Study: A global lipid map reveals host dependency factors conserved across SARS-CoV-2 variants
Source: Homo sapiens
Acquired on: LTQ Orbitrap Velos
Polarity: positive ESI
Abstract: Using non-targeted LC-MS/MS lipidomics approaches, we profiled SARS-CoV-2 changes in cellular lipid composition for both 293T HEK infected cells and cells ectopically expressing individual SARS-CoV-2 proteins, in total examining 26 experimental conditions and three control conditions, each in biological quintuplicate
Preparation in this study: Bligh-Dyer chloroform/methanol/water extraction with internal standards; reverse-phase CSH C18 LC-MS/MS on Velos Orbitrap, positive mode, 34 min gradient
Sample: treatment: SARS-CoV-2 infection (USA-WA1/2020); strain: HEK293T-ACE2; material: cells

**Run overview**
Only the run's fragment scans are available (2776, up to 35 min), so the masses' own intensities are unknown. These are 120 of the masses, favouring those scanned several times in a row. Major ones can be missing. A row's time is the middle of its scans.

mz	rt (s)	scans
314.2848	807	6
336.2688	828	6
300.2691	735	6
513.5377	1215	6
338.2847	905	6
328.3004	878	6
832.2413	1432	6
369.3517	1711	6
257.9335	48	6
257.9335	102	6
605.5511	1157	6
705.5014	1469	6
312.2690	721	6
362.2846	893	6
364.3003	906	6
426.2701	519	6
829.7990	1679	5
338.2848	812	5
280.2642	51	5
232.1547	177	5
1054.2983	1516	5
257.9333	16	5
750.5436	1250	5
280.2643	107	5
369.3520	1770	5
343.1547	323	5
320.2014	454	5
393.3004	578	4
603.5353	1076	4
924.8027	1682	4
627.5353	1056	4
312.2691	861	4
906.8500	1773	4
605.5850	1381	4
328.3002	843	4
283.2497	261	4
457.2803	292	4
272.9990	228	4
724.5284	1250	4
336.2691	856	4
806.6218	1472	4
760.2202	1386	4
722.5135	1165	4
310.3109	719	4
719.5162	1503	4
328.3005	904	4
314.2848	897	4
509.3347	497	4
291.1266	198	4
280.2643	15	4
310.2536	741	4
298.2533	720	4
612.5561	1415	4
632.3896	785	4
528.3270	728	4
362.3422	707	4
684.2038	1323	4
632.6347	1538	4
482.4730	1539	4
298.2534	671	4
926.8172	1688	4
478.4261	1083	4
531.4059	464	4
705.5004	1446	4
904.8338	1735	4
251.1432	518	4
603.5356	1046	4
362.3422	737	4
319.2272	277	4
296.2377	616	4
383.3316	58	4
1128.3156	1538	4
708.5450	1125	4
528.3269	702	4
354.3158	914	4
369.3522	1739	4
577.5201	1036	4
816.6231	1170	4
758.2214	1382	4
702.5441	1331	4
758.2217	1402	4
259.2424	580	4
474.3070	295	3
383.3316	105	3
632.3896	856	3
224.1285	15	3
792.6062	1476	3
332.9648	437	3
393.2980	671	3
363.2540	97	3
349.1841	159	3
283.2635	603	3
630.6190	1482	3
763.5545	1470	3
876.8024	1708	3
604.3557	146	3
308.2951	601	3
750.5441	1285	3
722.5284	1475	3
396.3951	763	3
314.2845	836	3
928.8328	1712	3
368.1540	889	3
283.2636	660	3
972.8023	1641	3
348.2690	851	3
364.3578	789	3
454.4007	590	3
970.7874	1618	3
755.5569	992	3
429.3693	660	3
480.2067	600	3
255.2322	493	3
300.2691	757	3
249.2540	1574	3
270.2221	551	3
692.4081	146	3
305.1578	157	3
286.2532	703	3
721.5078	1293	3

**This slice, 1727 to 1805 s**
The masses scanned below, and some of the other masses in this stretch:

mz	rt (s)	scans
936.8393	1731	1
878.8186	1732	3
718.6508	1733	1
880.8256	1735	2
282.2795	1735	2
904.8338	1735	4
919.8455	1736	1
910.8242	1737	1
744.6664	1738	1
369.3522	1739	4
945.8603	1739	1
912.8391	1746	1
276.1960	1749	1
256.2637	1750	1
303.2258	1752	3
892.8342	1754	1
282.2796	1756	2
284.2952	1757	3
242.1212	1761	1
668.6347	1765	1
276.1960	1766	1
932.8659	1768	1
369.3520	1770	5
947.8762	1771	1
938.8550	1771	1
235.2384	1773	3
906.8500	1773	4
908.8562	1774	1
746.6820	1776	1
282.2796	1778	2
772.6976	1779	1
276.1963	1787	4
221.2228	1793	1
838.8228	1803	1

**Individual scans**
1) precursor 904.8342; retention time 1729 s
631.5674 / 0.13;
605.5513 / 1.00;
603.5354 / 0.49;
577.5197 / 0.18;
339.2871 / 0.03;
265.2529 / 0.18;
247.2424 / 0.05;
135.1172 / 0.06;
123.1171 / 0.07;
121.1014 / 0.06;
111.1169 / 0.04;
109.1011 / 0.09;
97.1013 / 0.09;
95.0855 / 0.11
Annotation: Lipid: TG 54:2 (C57H106O6, [M+NH4]+).
Peak assignments: m/z 95.0855 C7H11+ | m/z 97.1013 C7H13+ | m/z 109.1011 C8H13+ | m/z 111.1169 C8H15+ | m/z 121.1014 C9H13+ | m/z 123.1171 C9H15+ | m/z 135.1172 C10H15+ | m/z 247.2424 C18H31+ | m/z 265.2529 C18H33O+ | m/z 577.5197 C37H69O4+ | m/z 603.5354 C39H71O4+ | m/z 605.5513 C39H73O4+ | m/z 631.5674 C41H75O4+

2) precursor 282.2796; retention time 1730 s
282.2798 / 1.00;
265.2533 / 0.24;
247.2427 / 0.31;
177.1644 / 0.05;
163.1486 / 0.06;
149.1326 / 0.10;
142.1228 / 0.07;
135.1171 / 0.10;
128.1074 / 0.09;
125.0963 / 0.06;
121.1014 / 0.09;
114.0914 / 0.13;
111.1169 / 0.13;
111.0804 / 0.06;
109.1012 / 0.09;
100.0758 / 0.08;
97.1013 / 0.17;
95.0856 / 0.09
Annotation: C18H35NO, seen as [M+H]+: FA 18:1 amide.
Peak assignments: m/z 95.0856 C7H11+ | m/z 97.1013 C7H13+ | m/z 100.0758 C5H10NO+ | m/z 109.1012 C8H13+ | m/z 111.0804 C7H11O+ | m/z 111.1169 C8H15+ | m/z 114.0914 C6H12NO+ | m/z 121.1014 C9H13+ | m/z 125.0963 C8H13O+ | m/z 128.1074 C7H14NO+ | m/z 135.1171 C10H15+ | m/z 142.1228 C8H16NO+ | m/z 149.1326 C11H17+ | m/z 247.2427 C18H31+ | m/z 265.2533 C18H33O+ | m/z 282.2798 C18H36NO+ (precursor)

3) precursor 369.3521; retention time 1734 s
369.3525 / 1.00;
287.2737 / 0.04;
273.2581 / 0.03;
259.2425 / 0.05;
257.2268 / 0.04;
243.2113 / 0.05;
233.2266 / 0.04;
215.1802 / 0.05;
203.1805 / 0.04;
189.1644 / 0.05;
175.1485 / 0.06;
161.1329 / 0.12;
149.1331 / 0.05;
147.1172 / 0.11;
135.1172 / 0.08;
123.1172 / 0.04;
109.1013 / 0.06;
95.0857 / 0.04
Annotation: Composition C27H45+; not identified further. Class: Steroids and steroid derivatives.
Peak assignments: m/z 95.0857 C7H11+ | m/z 109.1013 C8H13+ | m/z 123.1172 C9H15+ | m/z 135.1172 C10H15+ | m/z 147.1172 C11H15+ | m/z 149.1331 C11H17+ | m/z 161.1329 C12H17+ | m/z 175.1485 C13H19+ | m/z 189.1644 C14H21+ | m/z 203.1805 C15H23+ | m/z 215.1802 C16H23+ | m/z 233.2266 C17H29+ | m/z 243.2113 C18H27+ | m/z 257.2268 C19H29+ | m/z 259.2425 C19H31+ | m/z 273.2581 C20H33+ | m/z 287.2737 C21H35+ | m/z 369.3525 C27H45+ (precursor)

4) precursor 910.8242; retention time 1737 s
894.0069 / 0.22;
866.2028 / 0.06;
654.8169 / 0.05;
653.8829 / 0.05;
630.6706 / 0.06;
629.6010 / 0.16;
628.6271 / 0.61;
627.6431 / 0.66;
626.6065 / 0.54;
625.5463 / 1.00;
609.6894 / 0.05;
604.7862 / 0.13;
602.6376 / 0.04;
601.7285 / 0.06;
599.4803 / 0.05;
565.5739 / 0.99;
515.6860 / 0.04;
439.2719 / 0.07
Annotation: Best ion formula, uncertain: C59H108NO5+.

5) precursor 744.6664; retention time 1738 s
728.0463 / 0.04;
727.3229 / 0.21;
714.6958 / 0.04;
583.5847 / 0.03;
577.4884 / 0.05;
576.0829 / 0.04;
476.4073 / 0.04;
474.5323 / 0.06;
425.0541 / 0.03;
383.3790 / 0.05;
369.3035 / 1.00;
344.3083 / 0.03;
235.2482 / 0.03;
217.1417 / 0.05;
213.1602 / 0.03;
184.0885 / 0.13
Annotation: Best ion formula, uncertain: C51H86NO2+.
Peak assignments: m/z 184.0885 C13H12O+• | m/z 369.3035 C25H39NO+•

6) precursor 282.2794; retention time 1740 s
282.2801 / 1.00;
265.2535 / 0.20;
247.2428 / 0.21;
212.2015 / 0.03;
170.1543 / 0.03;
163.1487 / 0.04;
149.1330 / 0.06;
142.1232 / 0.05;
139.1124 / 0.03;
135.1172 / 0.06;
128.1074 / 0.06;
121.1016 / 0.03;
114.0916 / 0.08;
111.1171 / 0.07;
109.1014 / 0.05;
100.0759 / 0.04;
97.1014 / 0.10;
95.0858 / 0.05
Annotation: C18H35NO, seen as [M+H]+: FA 18:1 amide.
Peak assignments: m/z 95.0858 C7H11+ | m/z 97.1014 C7H13+ | m/z 100.0759 C5H10NO+ | m/z 109.1014 C8H13+ | m/z 111.1171 C8H15+ | m/z 114.0916 C6H12NO+ | m/z 121.1016 C9H13+ | m/z 128.1074 C7H14NO+ | m/z 135.1172 C10H15+ | m/z 139.1124 C9H15O+ | m/z 142.1232 C8H16NO+ | m/z 149.1330 C11H17+ | m/z 170.1543 C10H20NO+ | m/z 212.2015 C13H26NO+ | m/z 247.2428 C18H31+ | m/z 265.2535 C18H33O+ | m/z 282.2801 C18H36NO+ (precursor)

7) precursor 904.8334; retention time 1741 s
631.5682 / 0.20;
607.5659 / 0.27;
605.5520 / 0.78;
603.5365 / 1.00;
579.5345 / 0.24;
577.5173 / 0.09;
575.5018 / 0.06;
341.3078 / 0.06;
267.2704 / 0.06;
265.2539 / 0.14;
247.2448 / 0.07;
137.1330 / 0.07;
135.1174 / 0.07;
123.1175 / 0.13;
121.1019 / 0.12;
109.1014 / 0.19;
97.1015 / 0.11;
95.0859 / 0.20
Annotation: triacylglycerol; TG 54:2; C57H106O6; [M+NH4]+. Sum composition; the individual chains are not resolved.
Peak assignments: m/z 95.0859 C7H11+ | m/z 97.1015 C7H13+ | m/z 109.1014 C8H13+ | m/z 121.1019 C9H13+ | m/z 123.1175 C9H15+ | m/z 135.1174 C10H15+ | m/z 137.1330 C10H17+ | m/z 265.2539 C18H33O+ | m/z 579.5345 C37H71O4+ | m/z 603.5365 C39H71O4+ | m/z 605.5520 C39H73O4+ | m/z 607.5659 C39H75O4+ | m/z 631.5682 C41H75O4+

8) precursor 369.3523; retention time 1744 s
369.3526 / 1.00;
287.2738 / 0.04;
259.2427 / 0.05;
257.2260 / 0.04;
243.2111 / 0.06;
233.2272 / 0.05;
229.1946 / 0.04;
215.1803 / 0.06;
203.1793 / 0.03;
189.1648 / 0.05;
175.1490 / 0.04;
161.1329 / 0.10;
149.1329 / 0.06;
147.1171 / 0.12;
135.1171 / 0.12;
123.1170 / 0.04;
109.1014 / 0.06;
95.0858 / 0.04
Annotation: Composition C27H45+; not identified further. Class: Steroids and steroid derivatives.
Peak assignments: m/z 95.0858 C7H11+ | m/z 109.1014 C8H13+ | m/z 123.1170 C9H15+ | m/z 135.1171 C10H15+ | m/z 147.1171 C11H15+ | m/z 149.1329 C11H17+ | m/z 161.1329 C12H17+ | m/z 175.1490 C13H19+ | m/z 189.1648 C14H21+ | m/z 203.1793 C15H23+ | m/z 215.1803 C16H23+ | m/z 229.1946 C17H25+ | m/z 233.2272 C17H29+ | m/z 243.2111 C18H27+ | m/z 257.2260 C19H29+ | m/z 259.2427 C19H31+ | m/z 287.2738 C21H35+ | m/z 369.3526 C27H45+ (precursor)

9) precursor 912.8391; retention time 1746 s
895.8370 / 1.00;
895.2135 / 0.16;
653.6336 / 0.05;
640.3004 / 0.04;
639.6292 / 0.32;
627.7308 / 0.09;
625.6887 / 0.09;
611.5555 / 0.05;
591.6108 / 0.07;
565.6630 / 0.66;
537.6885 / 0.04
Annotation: Best ion formula, uncertain: C59H110NO5+.
Peak assignments: m/z 639.6292 C41H83O4+ | m/z 895.8370 C59H109NO4+•
Chance of each structure for C59H109NO5 [M+H]+: 0.06 CCCCCC=CCC=CCCCCCCCCCCCC(=O)OCCCCCCCCC=CCCCCCCCCCC(=O)NC(CO)C(O)C=CCCCCCCCCCCCC | 0.06 CCCCCCC=CCC=CCCCCCCCCCC(=O)OCCCCCCCCCCCC=CCCCCCCCC(=O)NC(CO)C(O)C=CCCCCCCCCCCCC | 0.04 CCCCCC=CCC=CCCCCCCCCCCCC(=O)OCCCCCCCCCCCC=CCCCCCCCCCC(=O)NC(CO)C(O)C=CCCCCCCCCC | 0.04 CCCCCCC=CCC=CCCCCCCCCCC(=O)OCCCCCCCCCCCC=CCCCCCCCCCC(=O)NC(CO)C(O)C=CCCCCCCCCCC | 0.04 CCCCCC=CCC=CCCCCCCCCCCCC(=O)OCCCCCCCCCC=CCCCCCCCC(=O)NC(CO)C(O)C=CCCCCCCCCCCCCC | 0.76 none of these

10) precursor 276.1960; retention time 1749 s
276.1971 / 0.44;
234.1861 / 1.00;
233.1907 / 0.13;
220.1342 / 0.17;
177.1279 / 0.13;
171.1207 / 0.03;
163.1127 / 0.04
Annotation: Composition C17H26NO2+; not identified further.
Peak assignments: m/z 177.1279 C12H17O+ | m/z 220.1342 C13H18NO2+ | m/z 233.1907 C16H25O+ | m/z 234.1861 C15H24NO+ | m/z 276.1971 C17H26NO2+ (precursor)

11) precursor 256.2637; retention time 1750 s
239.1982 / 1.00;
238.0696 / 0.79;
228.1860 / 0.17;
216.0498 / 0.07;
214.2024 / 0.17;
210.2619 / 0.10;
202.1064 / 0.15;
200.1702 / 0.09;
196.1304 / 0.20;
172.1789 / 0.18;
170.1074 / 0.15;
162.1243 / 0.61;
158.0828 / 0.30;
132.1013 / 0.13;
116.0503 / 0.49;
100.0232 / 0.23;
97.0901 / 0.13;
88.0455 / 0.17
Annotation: Best ion formula, uncertain: C16H34NO+. This scan alone may not settle the call. Some main peaks are unassigned, so the spectrum may be mixed.

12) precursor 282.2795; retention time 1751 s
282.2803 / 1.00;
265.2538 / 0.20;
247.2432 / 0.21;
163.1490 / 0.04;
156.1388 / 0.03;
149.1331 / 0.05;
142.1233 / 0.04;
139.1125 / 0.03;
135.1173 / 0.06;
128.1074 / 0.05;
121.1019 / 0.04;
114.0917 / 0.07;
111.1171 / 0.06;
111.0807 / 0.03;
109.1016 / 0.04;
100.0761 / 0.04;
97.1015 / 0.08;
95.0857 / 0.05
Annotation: Lipid FA 18:1 amide (C18H35NO, [M+H]+), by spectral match. Compound class: fatty acid amide.
Peak assignments: m/z 95.0857 C7H11+ | m/z 97.1015 C7H13+ | m/z 100.0761 C5H10NO+ | m/z 109.1016 C8H13+ | m/z 111.0807 C7H11O+ | m/z 111.1171 C8H15+ | m/z 114.0917 C6H12NO+ | m/z 121.1019 C9H13+ | m/z 128.1074 C7H14NO+ | m/z 135.1173 C10H15+ | m/z 139.1125 C9H15O+ | m/z 142.1233 C8H16NO+ | m/z 149.1331 C11H17+ | m/z 156.1388 C9H18NO+ | m/z 247.2432 C18H31+ | m/z 265.2538 C18H33O+ | m/z 282.2803 C18H36NO+ (precursor)

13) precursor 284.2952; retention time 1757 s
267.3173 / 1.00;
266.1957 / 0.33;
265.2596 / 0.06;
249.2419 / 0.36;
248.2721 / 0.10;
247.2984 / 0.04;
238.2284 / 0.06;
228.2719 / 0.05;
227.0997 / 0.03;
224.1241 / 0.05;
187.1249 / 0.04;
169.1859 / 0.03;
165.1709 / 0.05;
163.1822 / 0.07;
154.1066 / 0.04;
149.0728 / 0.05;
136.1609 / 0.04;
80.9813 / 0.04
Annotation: Best ion formula, uncertain: C18H38NO+. Some main peaks are unassigned, so the spectrum may be mixed.

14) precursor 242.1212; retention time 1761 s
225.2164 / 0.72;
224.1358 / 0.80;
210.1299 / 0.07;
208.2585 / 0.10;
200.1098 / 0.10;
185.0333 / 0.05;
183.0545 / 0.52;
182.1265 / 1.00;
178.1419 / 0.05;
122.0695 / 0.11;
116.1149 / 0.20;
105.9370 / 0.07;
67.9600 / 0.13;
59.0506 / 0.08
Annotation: Best ion formula, uncertain: C12H20NO2S+. This scan alone may not settle the call. Some main peaks are unassigned, so the spectrum may be mixed.

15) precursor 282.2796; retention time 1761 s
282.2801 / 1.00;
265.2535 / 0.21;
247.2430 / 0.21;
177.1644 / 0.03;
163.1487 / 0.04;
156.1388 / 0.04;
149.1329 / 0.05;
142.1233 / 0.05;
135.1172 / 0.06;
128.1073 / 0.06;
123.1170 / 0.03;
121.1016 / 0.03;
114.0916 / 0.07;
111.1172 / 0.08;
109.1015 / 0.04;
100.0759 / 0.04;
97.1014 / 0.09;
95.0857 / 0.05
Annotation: Lipid FA 18:1 amide (C18H35NO, [M+H]+), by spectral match. Belongs to fatty acid amide.
Peak assignments: m/z 95.0857 C7H11+ | m/z 97.1014 C7H13+ | m/z 100.0759 C5H10NO+ | m/z 109.1015 C8H13+ | m/z 111.1172 C8H15+ | m/z 114.0916 C6H12NO+ | m/z 121.1016 C9H13+ | m/z 123.1170 C9H15+ | m/z 128.1073 C7H14NO+ | m/z 135.1172 C10H15+ | m/z 142.1233 C8H16NO+ | m/z 149.1329 C11H17+ | m/z 156.1388 C9H18NO+ | m/z 247.2430 C18H31+ | m/z 265.2535 C18H33O+ | m/z 282.2801 C18H36NO+ (precursor)

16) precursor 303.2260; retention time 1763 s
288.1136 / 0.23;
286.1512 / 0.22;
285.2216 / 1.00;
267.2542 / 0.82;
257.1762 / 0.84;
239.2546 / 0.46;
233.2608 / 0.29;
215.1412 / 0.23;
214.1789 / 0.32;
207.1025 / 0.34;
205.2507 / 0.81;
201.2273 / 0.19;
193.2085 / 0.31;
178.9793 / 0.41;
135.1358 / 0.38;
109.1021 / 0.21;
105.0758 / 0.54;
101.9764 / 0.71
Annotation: Best ion formula, uncertain: C13H32N2NaO4+. This ion alone may not settle the call. Some main peaks are unassigned, so the spectrum may be mixed.

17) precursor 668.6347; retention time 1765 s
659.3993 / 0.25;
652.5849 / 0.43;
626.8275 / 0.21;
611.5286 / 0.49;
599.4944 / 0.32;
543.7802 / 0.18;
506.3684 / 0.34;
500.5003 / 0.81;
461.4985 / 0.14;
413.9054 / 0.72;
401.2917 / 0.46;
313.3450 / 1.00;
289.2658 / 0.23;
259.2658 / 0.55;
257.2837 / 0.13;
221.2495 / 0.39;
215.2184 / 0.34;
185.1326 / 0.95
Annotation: Best ion formula, uncertain: C45H82NO2+.

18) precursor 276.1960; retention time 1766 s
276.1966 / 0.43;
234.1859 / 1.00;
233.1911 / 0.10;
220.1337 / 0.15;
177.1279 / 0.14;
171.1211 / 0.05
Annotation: Composition C17H26NO2+; not identified further.
Peak assignments: m/z 177.1279 C12H17O+ | m/z 220.1337 C13H18NO2+ | m/z 233.1911 C16H25O+ | m/z 234.1859 C15H24NO+ | m/z 276.1966 C17H26NO2+ (precursor)

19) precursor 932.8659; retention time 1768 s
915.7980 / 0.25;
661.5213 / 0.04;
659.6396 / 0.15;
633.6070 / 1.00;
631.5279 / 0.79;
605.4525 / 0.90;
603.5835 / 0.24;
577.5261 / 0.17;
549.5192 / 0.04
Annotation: Best ion formula, uncertain: C59H114NO6+. Some main peaks are unassigned, so the spectrum may be mixed.

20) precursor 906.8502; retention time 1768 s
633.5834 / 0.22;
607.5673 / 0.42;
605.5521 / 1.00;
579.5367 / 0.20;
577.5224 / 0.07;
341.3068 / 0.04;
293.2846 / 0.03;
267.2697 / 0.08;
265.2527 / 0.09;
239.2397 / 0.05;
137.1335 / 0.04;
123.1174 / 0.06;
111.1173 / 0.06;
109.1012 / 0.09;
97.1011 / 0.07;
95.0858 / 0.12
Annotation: [M+NH4]+ of TG 54:1, C57H108O6 (rule-based lipid annotation).
Peak assignments: m/z 95.0858 C7H11+ | m/z 97.1011 C7H13+ | m/z 109.1012 C8H13+ | m/z 111.1173 C8H15+ | m/z 123.1174 C9H15+ | m/z 137.1335 C10H17+ | m/z 265.2527 C18H33O+ | m/z 267.2697 C18H35O+ | m/z 579.5367 C37H71O4+ | m/z 605.5521 C39H73O4+ | m/z 607.5673 C39H75O4+ | m/z 633.5834 C41H77O4+

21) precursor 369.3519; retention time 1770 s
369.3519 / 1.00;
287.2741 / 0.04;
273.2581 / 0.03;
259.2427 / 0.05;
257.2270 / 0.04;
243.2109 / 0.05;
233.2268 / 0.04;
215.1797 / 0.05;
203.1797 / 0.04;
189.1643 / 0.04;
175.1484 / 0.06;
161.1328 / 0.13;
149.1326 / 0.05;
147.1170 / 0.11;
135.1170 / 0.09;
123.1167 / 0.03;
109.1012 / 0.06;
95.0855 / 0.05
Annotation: Composition C27H45+; not identified further.
Peak assignments: m/z 95.0855 C7H11+ | m/z 109.1012 C8H13+ | m/z 123.1167 C9H15+ | m/z 135.1170 C10H15+ | m/z 147.1170 C11H15+ | m/z 149.1326 C11H17+ | m/z 161.1328 C12H17+ | m/z 175.1484 C13H19+ | m/z 189.1643 C14H21+ | m/z 203.1797 C15H23+ | m/z 215.1797 C16H23+ | m/z 233.2268 C17H29+ | m/z 243.2109 C18H27+ | m/z 257.2270 C19H29+ | m/z 259.2427 C19H31+ | m/z 273.2581 C20H33+ | m/z 287.2741 C21H35+ | m/z 369.3519 C27H45+ (precursor)

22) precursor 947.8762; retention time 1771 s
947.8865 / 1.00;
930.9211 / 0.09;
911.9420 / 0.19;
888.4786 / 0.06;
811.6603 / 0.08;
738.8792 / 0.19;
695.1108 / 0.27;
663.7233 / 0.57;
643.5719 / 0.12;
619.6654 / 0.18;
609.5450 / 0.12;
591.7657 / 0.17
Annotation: Composition C59H115N2O6+; not identified further. This ion alone may not settle the call.

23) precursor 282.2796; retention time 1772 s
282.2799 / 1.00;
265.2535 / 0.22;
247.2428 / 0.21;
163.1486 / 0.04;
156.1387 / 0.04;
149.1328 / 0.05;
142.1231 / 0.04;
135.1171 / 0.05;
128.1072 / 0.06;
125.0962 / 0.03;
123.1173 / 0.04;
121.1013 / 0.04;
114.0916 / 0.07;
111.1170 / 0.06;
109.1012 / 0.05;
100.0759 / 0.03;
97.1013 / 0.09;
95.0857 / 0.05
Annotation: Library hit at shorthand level: FA 18:1 amide | C18H35NO | [M+H]+. Double-bond position and branching are not determined. (fatty acid amide).
Peak assignments: m/z 95.0857 C7H11+ | m/z 97.1013 C7H13+ | m/z 100.0759 C5H10NO+ | m/z 109.1012 C8H13+ | m/z 111.1170 C8H15+ | m/z 114.0916 C6H12NO+ | m/z 121.1013 C9H13+ | m/z 123.1173 C9H15+ | m/z 125.0962 C8H13O+ | m/z 128.1072 C7H14NO+ | m/z 135.1171 C10H15+ | m/z 142.1231 C8H16NO+ | m/z 149.1328 C11H17+ | m/z 156.1387 C9H18NO+ | m/z 247.2428 C18H31+ | m/z 265.2535 C18H33O+ | m/z 282.2799 C18H36NO+ (precursor)

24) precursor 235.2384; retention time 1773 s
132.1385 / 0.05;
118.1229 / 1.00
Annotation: Best ion formula, uncertain: C12H31N2O2+.
Peak assignments: m/z 118.1229 C6H16NO+ | m/z 132.1385 C7H18NO+

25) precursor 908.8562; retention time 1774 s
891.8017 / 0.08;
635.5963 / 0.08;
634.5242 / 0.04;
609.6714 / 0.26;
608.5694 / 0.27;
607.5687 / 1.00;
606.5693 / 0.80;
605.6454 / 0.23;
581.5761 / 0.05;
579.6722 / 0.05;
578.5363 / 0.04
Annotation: Best ion formula, uncertain: C57H112NO6+. The selected precursor is its M+2 isotope peak.

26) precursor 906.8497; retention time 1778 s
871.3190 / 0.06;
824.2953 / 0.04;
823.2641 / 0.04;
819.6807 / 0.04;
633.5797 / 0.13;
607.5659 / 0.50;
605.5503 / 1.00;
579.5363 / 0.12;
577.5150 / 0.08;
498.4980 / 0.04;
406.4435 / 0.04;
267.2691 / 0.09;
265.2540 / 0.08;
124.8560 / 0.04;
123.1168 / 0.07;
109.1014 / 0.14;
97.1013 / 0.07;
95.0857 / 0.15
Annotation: triacylglycerol; TG 54:1; C57H108O6; [M+NH4]+.
Peak assignments: m/z 95.0857 C7H11+ | m/z 97.1013 C7H13+ | m/z 109.1014 C8H13+ | m/z 123.1168 C9H15+ | m/z 265.2540 C18H33O+ | m/z 267.2691 C18H35O+ | m/z 579.5363 C37H71O4+ | m/z 605.5503 C39H73O4+ | m/z 607.5659 C39H75O4+

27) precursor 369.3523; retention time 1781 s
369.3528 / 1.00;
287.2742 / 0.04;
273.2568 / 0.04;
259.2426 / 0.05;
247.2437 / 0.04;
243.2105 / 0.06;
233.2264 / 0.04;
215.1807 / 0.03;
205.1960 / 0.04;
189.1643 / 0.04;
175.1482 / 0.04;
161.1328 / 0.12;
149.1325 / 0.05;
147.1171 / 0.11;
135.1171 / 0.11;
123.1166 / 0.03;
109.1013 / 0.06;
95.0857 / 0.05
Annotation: Composition C27H45+; not identified further. Class: Steroids and steroid derivatives.
Peak assignments: m/z 95.0857 C7H11+ | m/z 109.1013 C8H13+ | m/z 123.1166 C9H15+ | m/z 135.1171 C10H15+ | m/z 147.1171 C11H15+ | m/z 149.1325 C11H17+ | m/z 161.1328 C12H17+ | m/z 175.1482 C13H19+ | m/z 189.1643 C14H21+ | m/z 205.1960 C15H25+ | m/z 215.1807 C16H23+ | m/z 233.2264 C17H29+ | m/z 243.2105 C18H27+ | m/z 259.2426 C19H31+ | m/z 287.2742 C21H35+ | m/z 369.3528 C27H45+ (precursor)

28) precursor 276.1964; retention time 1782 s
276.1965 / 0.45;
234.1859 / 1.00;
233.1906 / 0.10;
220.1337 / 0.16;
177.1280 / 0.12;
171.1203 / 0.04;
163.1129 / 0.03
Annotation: Composition C17H26NO2+; not identified further.
Peak assignments: m/z 177.1280 C12H17O+ | m/z 220.1337 C13H18NO2+ | m/z 233.1906 C16H25O+ | m/z 234.1859 C15H24NO+ | m/z 276.1965 C17H26NO2+ (precursor)

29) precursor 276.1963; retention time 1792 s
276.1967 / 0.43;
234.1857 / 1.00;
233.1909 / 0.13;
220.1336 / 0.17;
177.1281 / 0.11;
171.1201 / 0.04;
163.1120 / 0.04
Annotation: Composition C17H26NO2+; not identified further.
Peak assignments: m/z 177.1281 C12H17O+ | m/z 220.1336 C13H18NO2+ | m/z 233.1909 C16H25O+ | m/z 234.1857 C15H24NO+ | m/z 276.1967 C17H26NO2+ (precursor)

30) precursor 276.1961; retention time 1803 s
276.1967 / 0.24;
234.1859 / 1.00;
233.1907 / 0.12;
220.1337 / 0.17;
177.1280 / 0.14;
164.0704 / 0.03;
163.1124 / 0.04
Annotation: Composition C17H26NO2+; not identified further.
Peak assignments: m/z 163.1124 C11H15O+ | m/z 177.1280 C12H17O+ | m/z 220.1337 C13H18NO2+ | m/z 233.1907 C16H25O+ | m/z 234.1859 C15H24NO+ | m/z 276.1967 C17H26NO2+ (precursor)

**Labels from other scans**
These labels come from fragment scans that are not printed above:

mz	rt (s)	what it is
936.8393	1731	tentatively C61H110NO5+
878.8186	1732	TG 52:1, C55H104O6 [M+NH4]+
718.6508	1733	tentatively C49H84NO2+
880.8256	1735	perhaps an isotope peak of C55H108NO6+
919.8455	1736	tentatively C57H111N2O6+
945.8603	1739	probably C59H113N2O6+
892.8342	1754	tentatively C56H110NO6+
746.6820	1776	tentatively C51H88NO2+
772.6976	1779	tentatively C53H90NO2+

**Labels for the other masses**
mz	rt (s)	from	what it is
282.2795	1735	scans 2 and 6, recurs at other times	putatively FA 18:1 amide, C18H35NO [M+H]+, usually a lab contaminant (perhaps background, or a peak's tail)
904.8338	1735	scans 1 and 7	TG 54:2, C57H106O6 [M+NH4]+
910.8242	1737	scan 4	tentatively C59H108NO5+
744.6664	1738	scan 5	tentatively C51H86NO2+
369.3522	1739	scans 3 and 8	C27H45+
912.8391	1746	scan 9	tentatively C59H110NO5+
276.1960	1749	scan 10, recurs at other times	C17H26NO2+ (perhaps background, or a peak's tail)
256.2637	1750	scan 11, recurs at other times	tentatively C16H34NO+ (the spectrum may be mixed) (perhaps background, or a peak's tail)
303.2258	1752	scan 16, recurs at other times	tentatively C13H32N2NaO4+ (the spectrum may be mixed) (perhaps background, or a peak's tail)
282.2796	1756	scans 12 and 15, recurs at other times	putatively FA 18:1 amide, C18H35NO [M+H]+, usually a lab contaminant (perhaps background, or a peak's tail)
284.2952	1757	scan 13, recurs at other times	tentatively C18H38NO+ (the spectrum may be mixed) (perhaps background, or a peak's tail)
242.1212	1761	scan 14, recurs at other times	tentatively C12H20NO2S+ (the spectrum may be mixed) (perhaps background, or a peak's tail)
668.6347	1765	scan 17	tentatively C45H82NO2+
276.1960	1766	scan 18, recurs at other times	C17H26NO2+ (perhaps background, or a peak's tail)
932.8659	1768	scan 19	tentatively C59H114NO6+ (the spectrum may be mixed)
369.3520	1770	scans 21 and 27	C27H45+
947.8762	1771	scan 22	probably C59H115N2O6+
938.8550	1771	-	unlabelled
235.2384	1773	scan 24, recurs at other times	tentatively C12H31N2O2+ (perhaps background, or a peak's tail)
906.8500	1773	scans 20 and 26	TG 54:1, C57H108O6 [M+NH4]+
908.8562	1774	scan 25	perhaps an isotope peak of C57H112NO6+
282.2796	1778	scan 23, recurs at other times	putatively FA 18:1 amide, C18H35NO [M+H]+, usually a lab contaminant (perhaps background, or a peak's tail)
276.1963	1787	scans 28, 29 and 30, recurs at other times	C17H26NO2+ (perhaps background, or a peak's tail)
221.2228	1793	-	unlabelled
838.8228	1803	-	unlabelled